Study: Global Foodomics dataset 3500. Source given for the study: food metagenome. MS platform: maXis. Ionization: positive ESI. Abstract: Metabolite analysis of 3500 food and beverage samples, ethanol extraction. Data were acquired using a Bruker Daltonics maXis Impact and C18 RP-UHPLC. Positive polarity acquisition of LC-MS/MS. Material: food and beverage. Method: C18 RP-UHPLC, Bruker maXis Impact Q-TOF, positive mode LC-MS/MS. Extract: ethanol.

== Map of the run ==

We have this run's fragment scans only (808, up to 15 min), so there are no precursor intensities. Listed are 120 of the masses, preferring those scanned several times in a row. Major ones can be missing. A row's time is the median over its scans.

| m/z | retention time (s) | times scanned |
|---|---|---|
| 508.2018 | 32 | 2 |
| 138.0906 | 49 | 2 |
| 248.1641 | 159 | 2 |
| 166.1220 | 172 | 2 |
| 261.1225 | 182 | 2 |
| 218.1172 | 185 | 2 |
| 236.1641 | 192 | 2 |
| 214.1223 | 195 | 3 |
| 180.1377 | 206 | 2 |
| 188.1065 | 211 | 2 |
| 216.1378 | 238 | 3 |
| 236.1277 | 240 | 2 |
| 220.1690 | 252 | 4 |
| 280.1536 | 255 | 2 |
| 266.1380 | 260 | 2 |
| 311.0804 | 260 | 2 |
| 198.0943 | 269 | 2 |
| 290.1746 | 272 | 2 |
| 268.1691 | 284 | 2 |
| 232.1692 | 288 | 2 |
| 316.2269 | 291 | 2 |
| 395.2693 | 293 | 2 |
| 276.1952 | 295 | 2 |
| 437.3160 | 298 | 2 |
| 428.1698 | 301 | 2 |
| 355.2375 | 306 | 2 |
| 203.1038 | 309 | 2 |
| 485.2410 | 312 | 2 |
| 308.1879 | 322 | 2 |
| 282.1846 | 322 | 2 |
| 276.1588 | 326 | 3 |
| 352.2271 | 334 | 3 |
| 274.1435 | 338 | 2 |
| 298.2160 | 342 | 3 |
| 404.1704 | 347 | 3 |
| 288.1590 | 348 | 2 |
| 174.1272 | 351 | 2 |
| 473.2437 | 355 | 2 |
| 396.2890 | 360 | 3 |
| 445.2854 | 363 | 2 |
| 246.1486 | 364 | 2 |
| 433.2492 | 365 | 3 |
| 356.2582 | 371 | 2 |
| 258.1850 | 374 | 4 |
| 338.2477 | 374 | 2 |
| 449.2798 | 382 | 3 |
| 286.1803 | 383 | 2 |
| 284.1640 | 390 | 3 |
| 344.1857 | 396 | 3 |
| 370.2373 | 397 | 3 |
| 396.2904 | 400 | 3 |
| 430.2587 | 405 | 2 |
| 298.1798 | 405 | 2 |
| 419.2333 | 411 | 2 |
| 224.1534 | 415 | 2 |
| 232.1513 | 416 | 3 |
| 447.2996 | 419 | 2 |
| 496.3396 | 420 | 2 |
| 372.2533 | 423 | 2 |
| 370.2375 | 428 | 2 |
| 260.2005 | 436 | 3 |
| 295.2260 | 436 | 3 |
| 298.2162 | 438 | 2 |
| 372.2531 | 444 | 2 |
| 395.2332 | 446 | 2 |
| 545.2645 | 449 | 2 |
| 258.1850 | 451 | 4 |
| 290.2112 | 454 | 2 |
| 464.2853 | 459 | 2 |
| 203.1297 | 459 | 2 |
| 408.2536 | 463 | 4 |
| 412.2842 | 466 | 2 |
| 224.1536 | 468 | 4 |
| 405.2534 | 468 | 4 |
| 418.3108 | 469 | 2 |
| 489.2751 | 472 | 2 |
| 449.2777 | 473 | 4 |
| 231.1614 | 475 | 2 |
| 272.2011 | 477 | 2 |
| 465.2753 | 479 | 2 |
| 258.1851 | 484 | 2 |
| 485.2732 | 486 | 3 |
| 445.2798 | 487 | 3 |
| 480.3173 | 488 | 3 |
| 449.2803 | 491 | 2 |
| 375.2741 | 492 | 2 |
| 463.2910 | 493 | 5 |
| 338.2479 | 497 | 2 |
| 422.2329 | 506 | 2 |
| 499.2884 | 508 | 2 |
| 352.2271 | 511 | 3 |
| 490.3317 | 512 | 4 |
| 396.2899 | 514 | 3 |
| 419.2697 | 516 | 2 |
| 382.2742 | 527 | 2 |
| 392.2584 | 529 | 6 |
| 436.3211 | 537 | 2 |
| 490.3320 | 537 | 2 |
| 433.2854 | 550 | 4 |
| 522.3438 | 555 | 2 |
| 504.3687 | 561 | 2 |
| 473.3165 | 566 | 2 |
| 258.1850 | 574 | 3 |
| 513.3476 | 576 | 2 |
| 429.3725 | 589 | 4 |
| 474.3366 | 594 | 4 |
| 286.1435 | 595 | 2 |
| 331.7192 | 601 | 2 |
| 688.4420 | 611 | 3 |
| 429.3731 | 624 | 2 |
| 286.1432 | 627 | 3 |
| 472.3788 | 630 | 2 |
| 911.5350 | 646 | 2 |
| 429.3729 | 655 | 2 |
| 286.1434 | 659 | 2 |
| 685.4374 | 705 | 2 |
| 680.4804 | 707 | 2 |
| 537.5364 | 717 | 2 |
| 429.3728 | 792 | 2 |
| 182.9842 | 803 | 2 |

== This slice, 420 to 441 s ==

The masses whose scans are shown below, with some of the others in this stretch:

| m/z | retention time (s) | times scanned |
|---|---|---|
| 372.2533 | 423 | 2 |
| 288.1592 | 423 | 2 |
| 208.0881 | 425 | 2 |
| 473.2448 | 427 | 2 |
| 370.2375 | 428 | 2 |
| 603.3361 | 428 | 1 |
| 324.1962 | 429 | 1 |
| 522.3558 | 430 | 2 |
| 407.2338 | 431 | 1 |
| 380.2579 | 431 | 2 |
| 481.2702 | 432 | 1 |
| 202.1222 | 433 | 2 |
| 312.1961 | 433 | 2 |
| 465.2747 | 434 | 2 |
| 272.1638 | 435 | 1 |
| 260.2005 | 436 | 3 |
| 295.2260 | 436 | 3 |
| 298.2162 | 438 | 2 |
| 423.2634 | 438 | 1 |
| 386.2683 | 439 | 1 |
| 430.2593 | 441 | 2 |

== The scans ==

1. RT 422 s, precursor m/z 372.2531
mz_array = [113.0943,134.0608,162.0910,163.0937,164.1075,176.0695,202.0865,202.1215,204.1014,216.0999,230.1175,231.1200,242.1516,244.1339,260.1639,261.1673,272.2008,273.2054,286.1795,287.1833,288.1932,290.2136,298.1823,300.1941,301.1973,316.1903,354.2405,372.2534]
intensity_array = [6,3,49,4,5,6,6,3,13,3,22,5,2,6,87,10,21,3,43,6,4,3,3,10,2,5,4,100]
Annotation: Ion C23H34NO3+, likely [M+H]+ of C23H33NO3; structure open.
Peak formulas, by exact mass:
- 372.2534 C23H34NO3+ (precursor)
- 354.2405 C23H32NO2+ (loss of H2O)
- 316.1903 C19H26NO3+ (loss of C4H8)
- 300.1941 C19H26NO2+ (loss of C4H8O)
- 288.1932 C18H26NO2+ (loss of C5H8O)
- 286.1795 C18H24NO2+ (loss of C5H10O)
- 272.2008 C18H26NO+
- 260.1639 C16H22NO2+
- 244.1339 C15H18NO2+
- 230.1175 C14H16NO2+
- 204.1014 C12H14NO2+
- 202.0865 C12H12NO2+
- 176.0695 C10H10NO2+
- 164.1075 C10H14NO+
- 162.0910 C10H12NO+
- 113.0943 C7H13O+

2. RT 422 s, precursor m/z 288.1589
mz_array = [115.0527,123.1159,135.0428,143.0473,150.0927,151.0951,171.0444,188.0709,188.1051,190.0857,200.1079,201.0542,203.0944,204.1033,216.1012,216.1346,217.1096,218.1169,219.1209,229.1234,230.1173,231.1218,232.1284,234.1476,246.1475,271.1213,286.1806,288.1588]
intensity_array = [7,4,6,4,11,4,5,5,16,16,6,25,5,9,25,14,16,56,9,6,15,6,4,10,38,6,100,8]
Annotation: Ion C17H22NO3+, likely [M+H]+ of C17H21NO3; structure open.
Peak formulas, by exact mass:
- 288.1588 C17H22NO3+ (precursor)
- 246.1475 C15H20NO2+ (loss of C2H2O)
- 234.1476 C14H20NO2+ (loss of C3H2O)
- 230.1173 C14H16NO2+ (loss of C3H6O)
- 218.1169 C13H16NO2+ (loss of C4H6O)
- 216.1012 C13H14NO2+ (loss of C4H8O)
- 201.0542 C12H9O3+ (loss of C5H13N)
- 190.0857 C11H12NO2+ (loss of C6H10O)
- 188.1051 C12H14NO+
- 188.0709 C11H10NO2+
- 171.0444 C11H7O2+
- 143.0473 C10H7O+
- 135.0428 C8H7O2+
- 115.0527 C9H7+

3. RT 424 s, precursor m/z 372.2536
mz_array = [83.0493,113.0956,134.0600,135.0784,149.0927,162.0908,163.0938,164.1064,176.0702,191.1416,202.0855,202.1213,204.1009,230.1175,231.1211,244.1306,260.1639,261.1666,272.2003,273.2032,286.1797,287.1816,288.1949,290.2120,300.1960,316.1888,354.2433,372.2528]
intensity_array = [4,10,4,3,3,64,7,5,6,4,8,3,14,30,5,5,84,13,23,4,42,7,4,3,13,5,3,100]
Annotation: Ion C23H34NO3+, likely [M+H]+ of C23H33NO3; structure open.
Peak formulas, by exact mass:
- 372.2528 C23H34NO3+ (precursor)
- 316.1888 C19H26NO3+ (loss of C4H8)
- 300.1960 C19H26NO2+ (loss of C4H8O)
- 288.1949 C18H26NO2+ (loss of C5H8O)
- 286.1797 C18H24NO2+ (loss of C5H10O)
- 272.2003 C18H26NO+
- 260.1639 C16H22NO2+
- 244.1306 C15H18NO2+
- 230.1175 C14H16NO2+
- 204.1009 C12H14NO2+
- 202.0855 C12H12NO2+
- 191.1416 C13H19O+
- 176.0702 C10H10NO2+
- 164.1064 C10H14NO+
- 162.0908 C10H12NO+
- 134.0600 C8H8NO+
- 113.0956 C7H13O+
- 83.0493 C5H7O+

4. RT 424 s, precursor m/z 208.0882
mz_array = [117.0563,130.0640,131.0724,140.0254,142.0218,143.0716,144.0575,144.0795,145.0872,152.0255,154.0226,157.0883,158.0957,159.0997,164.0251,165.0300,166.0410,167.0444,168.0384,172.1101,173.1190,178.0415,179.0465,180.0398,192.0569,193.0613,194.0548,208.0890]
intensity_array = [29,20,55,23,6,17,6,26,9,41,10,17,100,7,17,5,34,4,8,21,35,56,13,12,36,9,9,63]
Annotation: Ion C12H15ClN+, likely [M+H]+ of C12H14ClN; structure open.
Peak formulas, by exact mass:
- 208.0890 C12H15ClN+ (precursor)
- 192.0569 C11H11ClN+ (loss of CH4)
- 178.0415 C10H9ClN+ (loss of C2H6)
- 172.1101 C12H14N+ (loss of HCl)
- 166.0410 C9H9ClN+ (loss of C3H6)
- 164.0251 C9H7ClN+ (loss of C3H8)
- 158.0957 C11H12N+ (loss of CH3Cl)
- 152.0255 C8H7ClN+ (loss of C4H8)
- 144.0795 C10H10N+ (loss of C2H5Cl)
- 144.0575 C7H11ClN+ (loss of C5H4)
- 140.0254 C7H7ClN+ (loss of C5H8)
- 130.0640 C9H8N+ (loss of C3H7Cl)

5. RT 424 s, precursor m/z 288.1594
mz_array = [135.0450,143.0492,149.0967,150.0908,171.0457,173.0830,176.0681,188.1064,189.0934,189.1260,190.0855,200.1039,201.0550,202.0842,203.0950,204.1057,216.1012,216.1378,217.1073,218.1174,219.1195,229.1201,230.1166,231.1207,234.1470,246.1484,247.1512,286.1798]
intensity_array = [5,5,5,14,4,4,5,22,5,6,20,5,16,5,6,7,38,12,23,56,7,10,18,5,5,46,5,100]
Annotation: Ion C17H22NO3+, likely [M+H]+ of C17H21NO3; structure open.
Peak formulas, by exact mass:
- 246.1484 C15H20NO2+ (loss of C2H2O)
- 234.1470 C14H20NO2+ (loss of C3H2O)
- 230.1166 C14H16NO2+ (loss of C3H6O)
- 229.1201 C15H17O2+ (loss of C2H5NO)
- 218.1174 C13H16NO2+ (loss of C4H6O)
- 216.1378 C14H18NO+ (loss of C3H4O2)
- 216.1012 C13H14NO2+ (loss of C4H8O)
- 202.0842 C12H12NO2+ (loss of C5H10O)
- 201.0550 C12H9O3+ (loss of C5H13N)
- 190.0855 C11H12NO2+ (loss of C6H10O)
- 189.1260 C13H17O+ (loss of C4H5NO2)
- 188.1064 C12H14NO+
- 150.0908 C9H12NO+
- 149.0967 C10H13O+
- 143.0492 C10H7O+

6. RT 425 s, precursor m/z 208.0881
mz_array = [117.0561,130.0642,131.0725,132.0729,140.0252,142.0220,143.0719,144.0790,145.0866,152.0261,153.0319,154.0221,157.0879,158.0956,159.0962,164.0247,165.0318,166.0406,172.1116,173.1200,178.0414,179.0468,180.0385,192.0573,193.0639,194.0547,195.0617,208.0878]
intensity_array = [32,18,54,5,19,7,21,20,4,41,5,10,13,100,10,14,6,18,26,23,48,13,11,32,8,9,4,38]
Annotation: Ion C12H15ClN+, likely [M+H]+ of C12H14ClN; structure open.
Peak formulas, by exact mass:
- 208.0878 C12H15ClN+ (precursor)
- 192.0573 C11H11ClN+ (loss of CH4)
- 178.0414 C10H9ClN+ (loss of C2H6)
- 172.1116 C12H14N+ (loss of HCl)
- 166.0406 C9H9ClN+ (loss of C3H6)
- 164.0247 C9H7ClN+ (loss of C3H8)
- 158.0956 C11H12N+ (loss of CH3Cl)
- 152.0261 C8H7ClN+ (loss of C4H8)
- 144.0790 C10H10N+ (loss of C2H5Cl)
- 140.0252 C7H7ClN+ (loss of C5H8)
- 130.0642 C9H8N+ (loss of C3H7Cl)

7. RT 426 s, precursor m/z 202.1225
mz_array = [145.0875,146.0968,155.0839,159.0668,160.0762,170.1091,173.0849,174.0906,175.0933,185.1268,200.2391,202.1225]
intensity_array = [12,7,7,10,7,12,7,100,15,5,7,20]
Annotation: Ion formula C13H16NO+; adduct and structure open.
Peak formulas, by exact mass:
- 174.0906 C11H12NO+ (loss of C2H4)
- 160.0762 C10H10NO+ (loss of C3H6)
- 155.0839 C12H11+ (loss of CH5NO)
- 146.0968 C10H12N+ (loss of C3H4O)

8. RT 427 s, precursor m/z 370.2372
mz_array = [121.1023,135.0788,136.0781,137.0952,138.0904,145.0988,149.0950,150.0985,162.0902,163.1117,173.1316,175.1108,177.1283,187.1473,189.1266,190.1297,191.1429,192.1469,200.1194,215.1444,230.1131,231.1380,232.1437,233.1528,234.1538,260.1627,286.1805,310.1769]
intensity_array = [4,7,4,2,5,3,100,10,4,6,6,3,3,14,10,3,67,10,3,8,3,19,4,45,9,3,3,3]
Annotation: Tentative composition C23H32NO3+.
Peak formulas, by exact mass:
- 233.1528 C15H21O2+
- 231.1380 C15H19O2+
- 191.1429 C13H19O+
- 189.1266 C13H17O+
- 187.1473 C14H19+
- 173.1316 C13H17+
- 163.1117 C11H15O+
- 149.0950 C10H13O+
- 138.0904 C8H12NO+
- 135.0788 C9H11O+

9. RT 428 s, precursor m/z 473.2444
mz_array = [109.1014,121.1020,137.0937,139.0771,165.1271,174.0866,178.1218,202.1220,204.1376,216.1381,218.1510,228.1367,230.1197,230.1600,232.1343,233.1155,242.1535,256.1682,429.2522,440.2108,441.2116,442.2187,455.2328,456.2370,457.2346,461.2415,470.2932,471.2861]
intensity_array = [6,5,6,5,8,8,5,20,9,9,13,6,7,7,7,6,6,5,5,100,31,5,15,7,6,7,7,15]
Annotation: Precursor loses H2O to 455.2328. By mass alone: 121.1020 C9H13+, 109.1014 C8H13+. Formula candidates: C29H33N2O4+ 0.21.

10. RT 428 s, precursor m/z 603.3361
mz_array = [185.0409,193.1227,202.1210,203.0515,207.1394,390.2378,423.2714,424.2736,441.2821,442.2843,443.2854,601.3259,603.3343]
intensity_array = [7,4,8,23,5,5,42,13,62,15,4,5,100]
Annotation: Ion C28H52NaO12+, likely [M+Na]+ of C28H52O12; structure open.
Peak formulas, by exact mass:
- 603.3343 C28H52NaO12+ (precursor)
- 423.2714 C22H40NaO6+
- 203.0515 C6H12NaO6+
- 193.1227 C12H17O2+
- 185.0409 C6H10NaO5+

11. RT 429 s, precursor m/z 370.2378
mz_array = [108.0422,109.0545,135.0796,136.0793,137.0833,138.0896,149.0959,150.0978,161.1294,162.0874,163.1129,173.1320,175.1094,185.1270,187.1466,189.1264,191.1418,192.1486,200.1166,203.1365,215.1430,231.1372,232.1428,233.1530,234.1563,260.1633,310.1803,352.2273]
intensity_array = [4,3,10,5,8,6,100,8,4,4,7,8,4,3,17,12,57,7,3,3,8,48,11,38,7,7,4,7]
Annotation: Tentative composition C23H32NO3+.
Peak formulas, by exact mass:
- 352.2273 C23H30NO2+ (loss of H2O)
- 260.1633 C16H22NO2+
- 233.1530 C15H21O2+
- 231.1372 C15H19O2+
- 215.1430 C15H19O+
- 191.1418 C13H19O+
- 189.1264 C13H17O+
- 187.1466 C14H19+
- 173.1320 C13H17+
- 149.0959 C10H13O+
- 138.0896 C8H12NO+
- 135.0796 C9H11O+

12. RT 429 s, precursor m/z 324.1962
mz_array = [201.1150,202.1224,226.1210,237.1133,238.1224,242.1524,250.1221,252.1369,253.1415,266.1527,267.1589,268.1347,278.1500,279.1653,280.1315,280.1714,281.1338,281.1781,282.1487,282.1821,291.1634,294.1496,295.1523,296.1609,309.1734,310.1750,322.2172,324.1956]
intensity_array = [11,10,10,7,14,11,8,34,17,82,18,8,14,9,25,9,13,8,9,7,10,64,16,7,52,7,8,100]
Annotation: Tentative composition C21H26NO2+.
Peak formulas, by exact mass:
- 324.1956 C21H26NO2+ (precursor)
- 296.1609 C19H22NO2+ (loss of C2H4)
- 294.1496 C19H20NO2+ (loss of C2H6)
- 282.1821 C19H24NO+ (loss of C2H2O)
- 282.1487 C18H20NO2+ (loss of C3H6)
- 280.1315 C18H18NO2+ (loss of C3H8)
- 266.1527 C18H20NO+ (loss of C3H6O)
- 252.1369 C17H18NO+ (loss of C4H8O)
- 250.1221 C17H16NO+ (loss of C4H10O)
- 242.1524 C16H20NO+ (loss of C5H6O)
- 238.1224 C16H16NO+ (loss of C5H10O)
- 226.1210 C15H16NO+ (loss of C6H10O)

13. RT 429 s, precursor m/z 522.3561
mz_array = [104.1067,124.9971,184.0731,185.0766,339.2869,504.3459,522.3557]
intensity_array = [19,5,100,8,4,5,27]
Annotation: Fragments are those of a lysophosphatidylcholine. Mass fits LPC 18:1, C26H52NO7P, as [M+H]+. The chain is known only by its carbons and double bonds.
Peak formulas, by exact mass:
- 522.3557 C26H53NO7P+ (precursor)
- 504.3459 C26H51NO6P+ (loss of H2O)
- 184.0731 C5H15NO4P+
- 104.1067 C5H14NO+

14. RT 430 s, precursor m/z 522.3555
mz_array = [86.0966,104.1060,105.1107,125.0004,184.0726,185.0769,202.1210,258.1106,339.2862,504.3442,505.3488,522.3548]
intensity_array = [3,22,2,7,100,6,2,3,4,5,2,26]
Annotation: lysophosphatidylcholine; LPC 18:1; C26H52NO7P; [M+H]+. Double-bond position and branching are not determined.
Peak formulas, by exact mass:
- 522.3548 C26H53NO7P+ (precursor)
- 504.3442 C26H51NO6P+ (loss of H2O)
- 184.0726 C5H15NO4P+
- 125.0004 C2H6O4P+
- 104.1060 C5H14NO+

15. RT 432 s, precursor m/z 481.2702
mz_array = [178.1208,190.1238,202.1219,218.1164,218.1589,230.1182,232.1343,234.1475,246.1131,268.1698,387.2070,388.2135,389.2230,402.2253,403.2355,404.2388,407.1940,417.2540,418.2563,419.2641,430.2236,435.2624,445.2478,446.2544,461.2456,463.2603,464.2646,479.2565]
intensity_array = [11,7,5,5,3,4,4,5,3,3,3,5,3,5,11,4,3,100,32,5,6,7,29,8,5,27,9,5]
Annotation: Precursor loses H2O to 463.2603, 2 H2O to 445.2478, CH2O2 + H2O to 417.2540. Formula candidates: C25H41N2O5S+ 0.21.

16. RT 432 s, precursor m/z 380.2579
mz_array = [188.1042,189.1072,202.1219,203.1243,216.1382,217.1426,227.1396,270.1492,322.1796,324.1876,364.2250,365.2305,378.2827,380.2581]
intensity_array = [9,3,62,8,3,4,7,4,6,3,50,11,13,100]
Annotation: Tentative composition C25H34NO2+.
Peak formulas, by exact mass:
- 380.2581 C25H34NO2+ (precursor)
- 364.2250 C24H30NO2+ (loss of CH4)
- 322.1796 C21H24NO2+ (loss of C4H10)
- 270.1492 C17H20NO2+
- 216.1382 C14H18NO+

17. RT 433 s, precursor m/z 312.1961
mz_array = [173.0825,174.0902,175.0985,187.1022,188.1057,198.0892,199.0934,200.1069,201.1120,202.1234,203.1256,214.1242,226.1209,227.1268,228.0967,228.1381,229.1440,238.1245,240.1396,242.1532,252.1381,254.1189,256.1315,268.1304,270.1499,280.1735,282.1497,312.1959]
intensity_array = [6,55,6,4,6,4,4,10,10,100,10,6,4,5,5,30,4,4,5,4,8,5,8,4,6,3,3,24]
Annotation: Tentative composition C20H26NO2+.
Peak formulas, by exact mass:
- 312.1959 C20H26NO2+ (precursor)
- 270.1499 C17H20NO2+ (loss of C3H6)
- 256.1315 C16H18NO2+ (loss of C4H8)
- 252.1381 C17H18NO+ (loss of C3H8O)
- 242.1532 C16H20NO+ (loss of C4H6O)
- 228.1381 C15H18NO+ (loss of C5H8O)
- 226.1209 C15H16NO+ (loss of C5H10O)
- 200.1069 C13H14NO+
- 188.1057 C12H14NO+
- 174.0902 C11H12NO+

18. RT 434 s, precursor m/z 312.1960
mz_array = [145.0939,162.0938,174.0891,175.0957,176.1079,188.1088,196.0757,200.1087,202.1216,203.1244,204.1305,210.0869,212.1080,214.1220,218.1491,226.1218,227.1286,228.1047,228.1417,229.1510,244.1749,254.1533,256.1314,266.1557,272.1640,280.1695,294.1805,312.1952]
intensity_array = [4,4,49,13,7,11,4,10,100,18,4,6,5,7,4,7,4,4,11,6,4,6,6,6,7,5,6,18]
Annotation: Tentative composition C20H26NO2+.
Peak formulas, by exact mass:
- 312.1952 C20H26NO2+ (precursor)
- 280.1695 C19H22NO+ (loss of CH4O)
- 272.1640 C17H22NO2+ (loss of C3H4)
- 256.1314 C16H18NO2+ (loss of C4H8)
- 254.1533 C17H20NO+ (loss of C3H6O)
- 226.1218 C15H16NO+ (loss of C5H10O)
- 214.1220 C14H16NO+ (loss of C6H10O)
- 196.0757 C13H10NO+
- 174.0891 C11H12NO+

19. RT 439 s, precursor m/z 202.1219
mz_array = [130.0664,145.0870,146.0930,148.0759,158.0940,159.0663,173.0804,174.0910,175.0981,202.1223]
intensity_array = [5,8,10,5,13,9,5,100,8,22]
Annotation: Ion formula C13H16NO+; adduct and structure open.
Peak formulas, by exact mass:
- 174.0910 C11H12NO+ (loss of C2H4)
- 148.0759 C9H10NO+ (loss of C4H6)

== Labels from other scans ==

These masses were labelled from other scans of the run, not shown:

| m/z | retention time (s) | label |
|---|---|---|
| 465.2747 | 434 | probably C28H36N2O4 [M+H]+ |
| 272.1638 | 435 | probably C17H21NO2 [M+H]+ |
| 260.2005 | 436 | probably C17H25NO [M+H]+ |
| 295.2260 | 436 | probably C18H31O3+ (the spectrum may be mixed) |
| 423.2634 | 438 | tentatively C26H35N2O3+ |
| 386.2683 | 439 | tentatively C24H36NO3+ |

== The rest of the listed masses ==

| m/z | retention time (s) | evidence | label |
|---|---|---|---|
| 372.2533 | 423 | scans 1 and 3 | probably C23H33NO3 [M+H]+ |
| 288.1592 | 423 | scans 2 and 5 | probably C17H21NO3 [M+H]+ |
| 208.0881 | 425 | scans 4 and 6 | probably C12H14ClN [M+H]+ |
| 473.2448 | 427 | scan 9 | unlabelled |
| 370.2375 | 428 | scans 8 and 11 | tentatively C23H32NO3+ |
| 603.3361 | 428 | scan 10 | probably C28H52O12 [M+Na]+ |
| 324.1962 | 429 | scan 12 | tentatively C21H26NO2+ |
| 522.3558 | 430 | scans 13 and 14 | LPC 18:1, C26H52NO7P [M+H]+ |
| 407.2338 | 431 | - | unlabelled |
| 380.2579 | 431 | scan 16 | tentatively C25H34NO2+ |
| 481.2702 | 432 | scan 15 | unlabelled |
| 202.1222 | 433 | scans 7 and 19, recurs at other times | C13H16NO+ (perhaps background, or a peak's tail) |
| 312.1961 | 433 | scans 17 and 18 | tentatively C20H26NO2+ |
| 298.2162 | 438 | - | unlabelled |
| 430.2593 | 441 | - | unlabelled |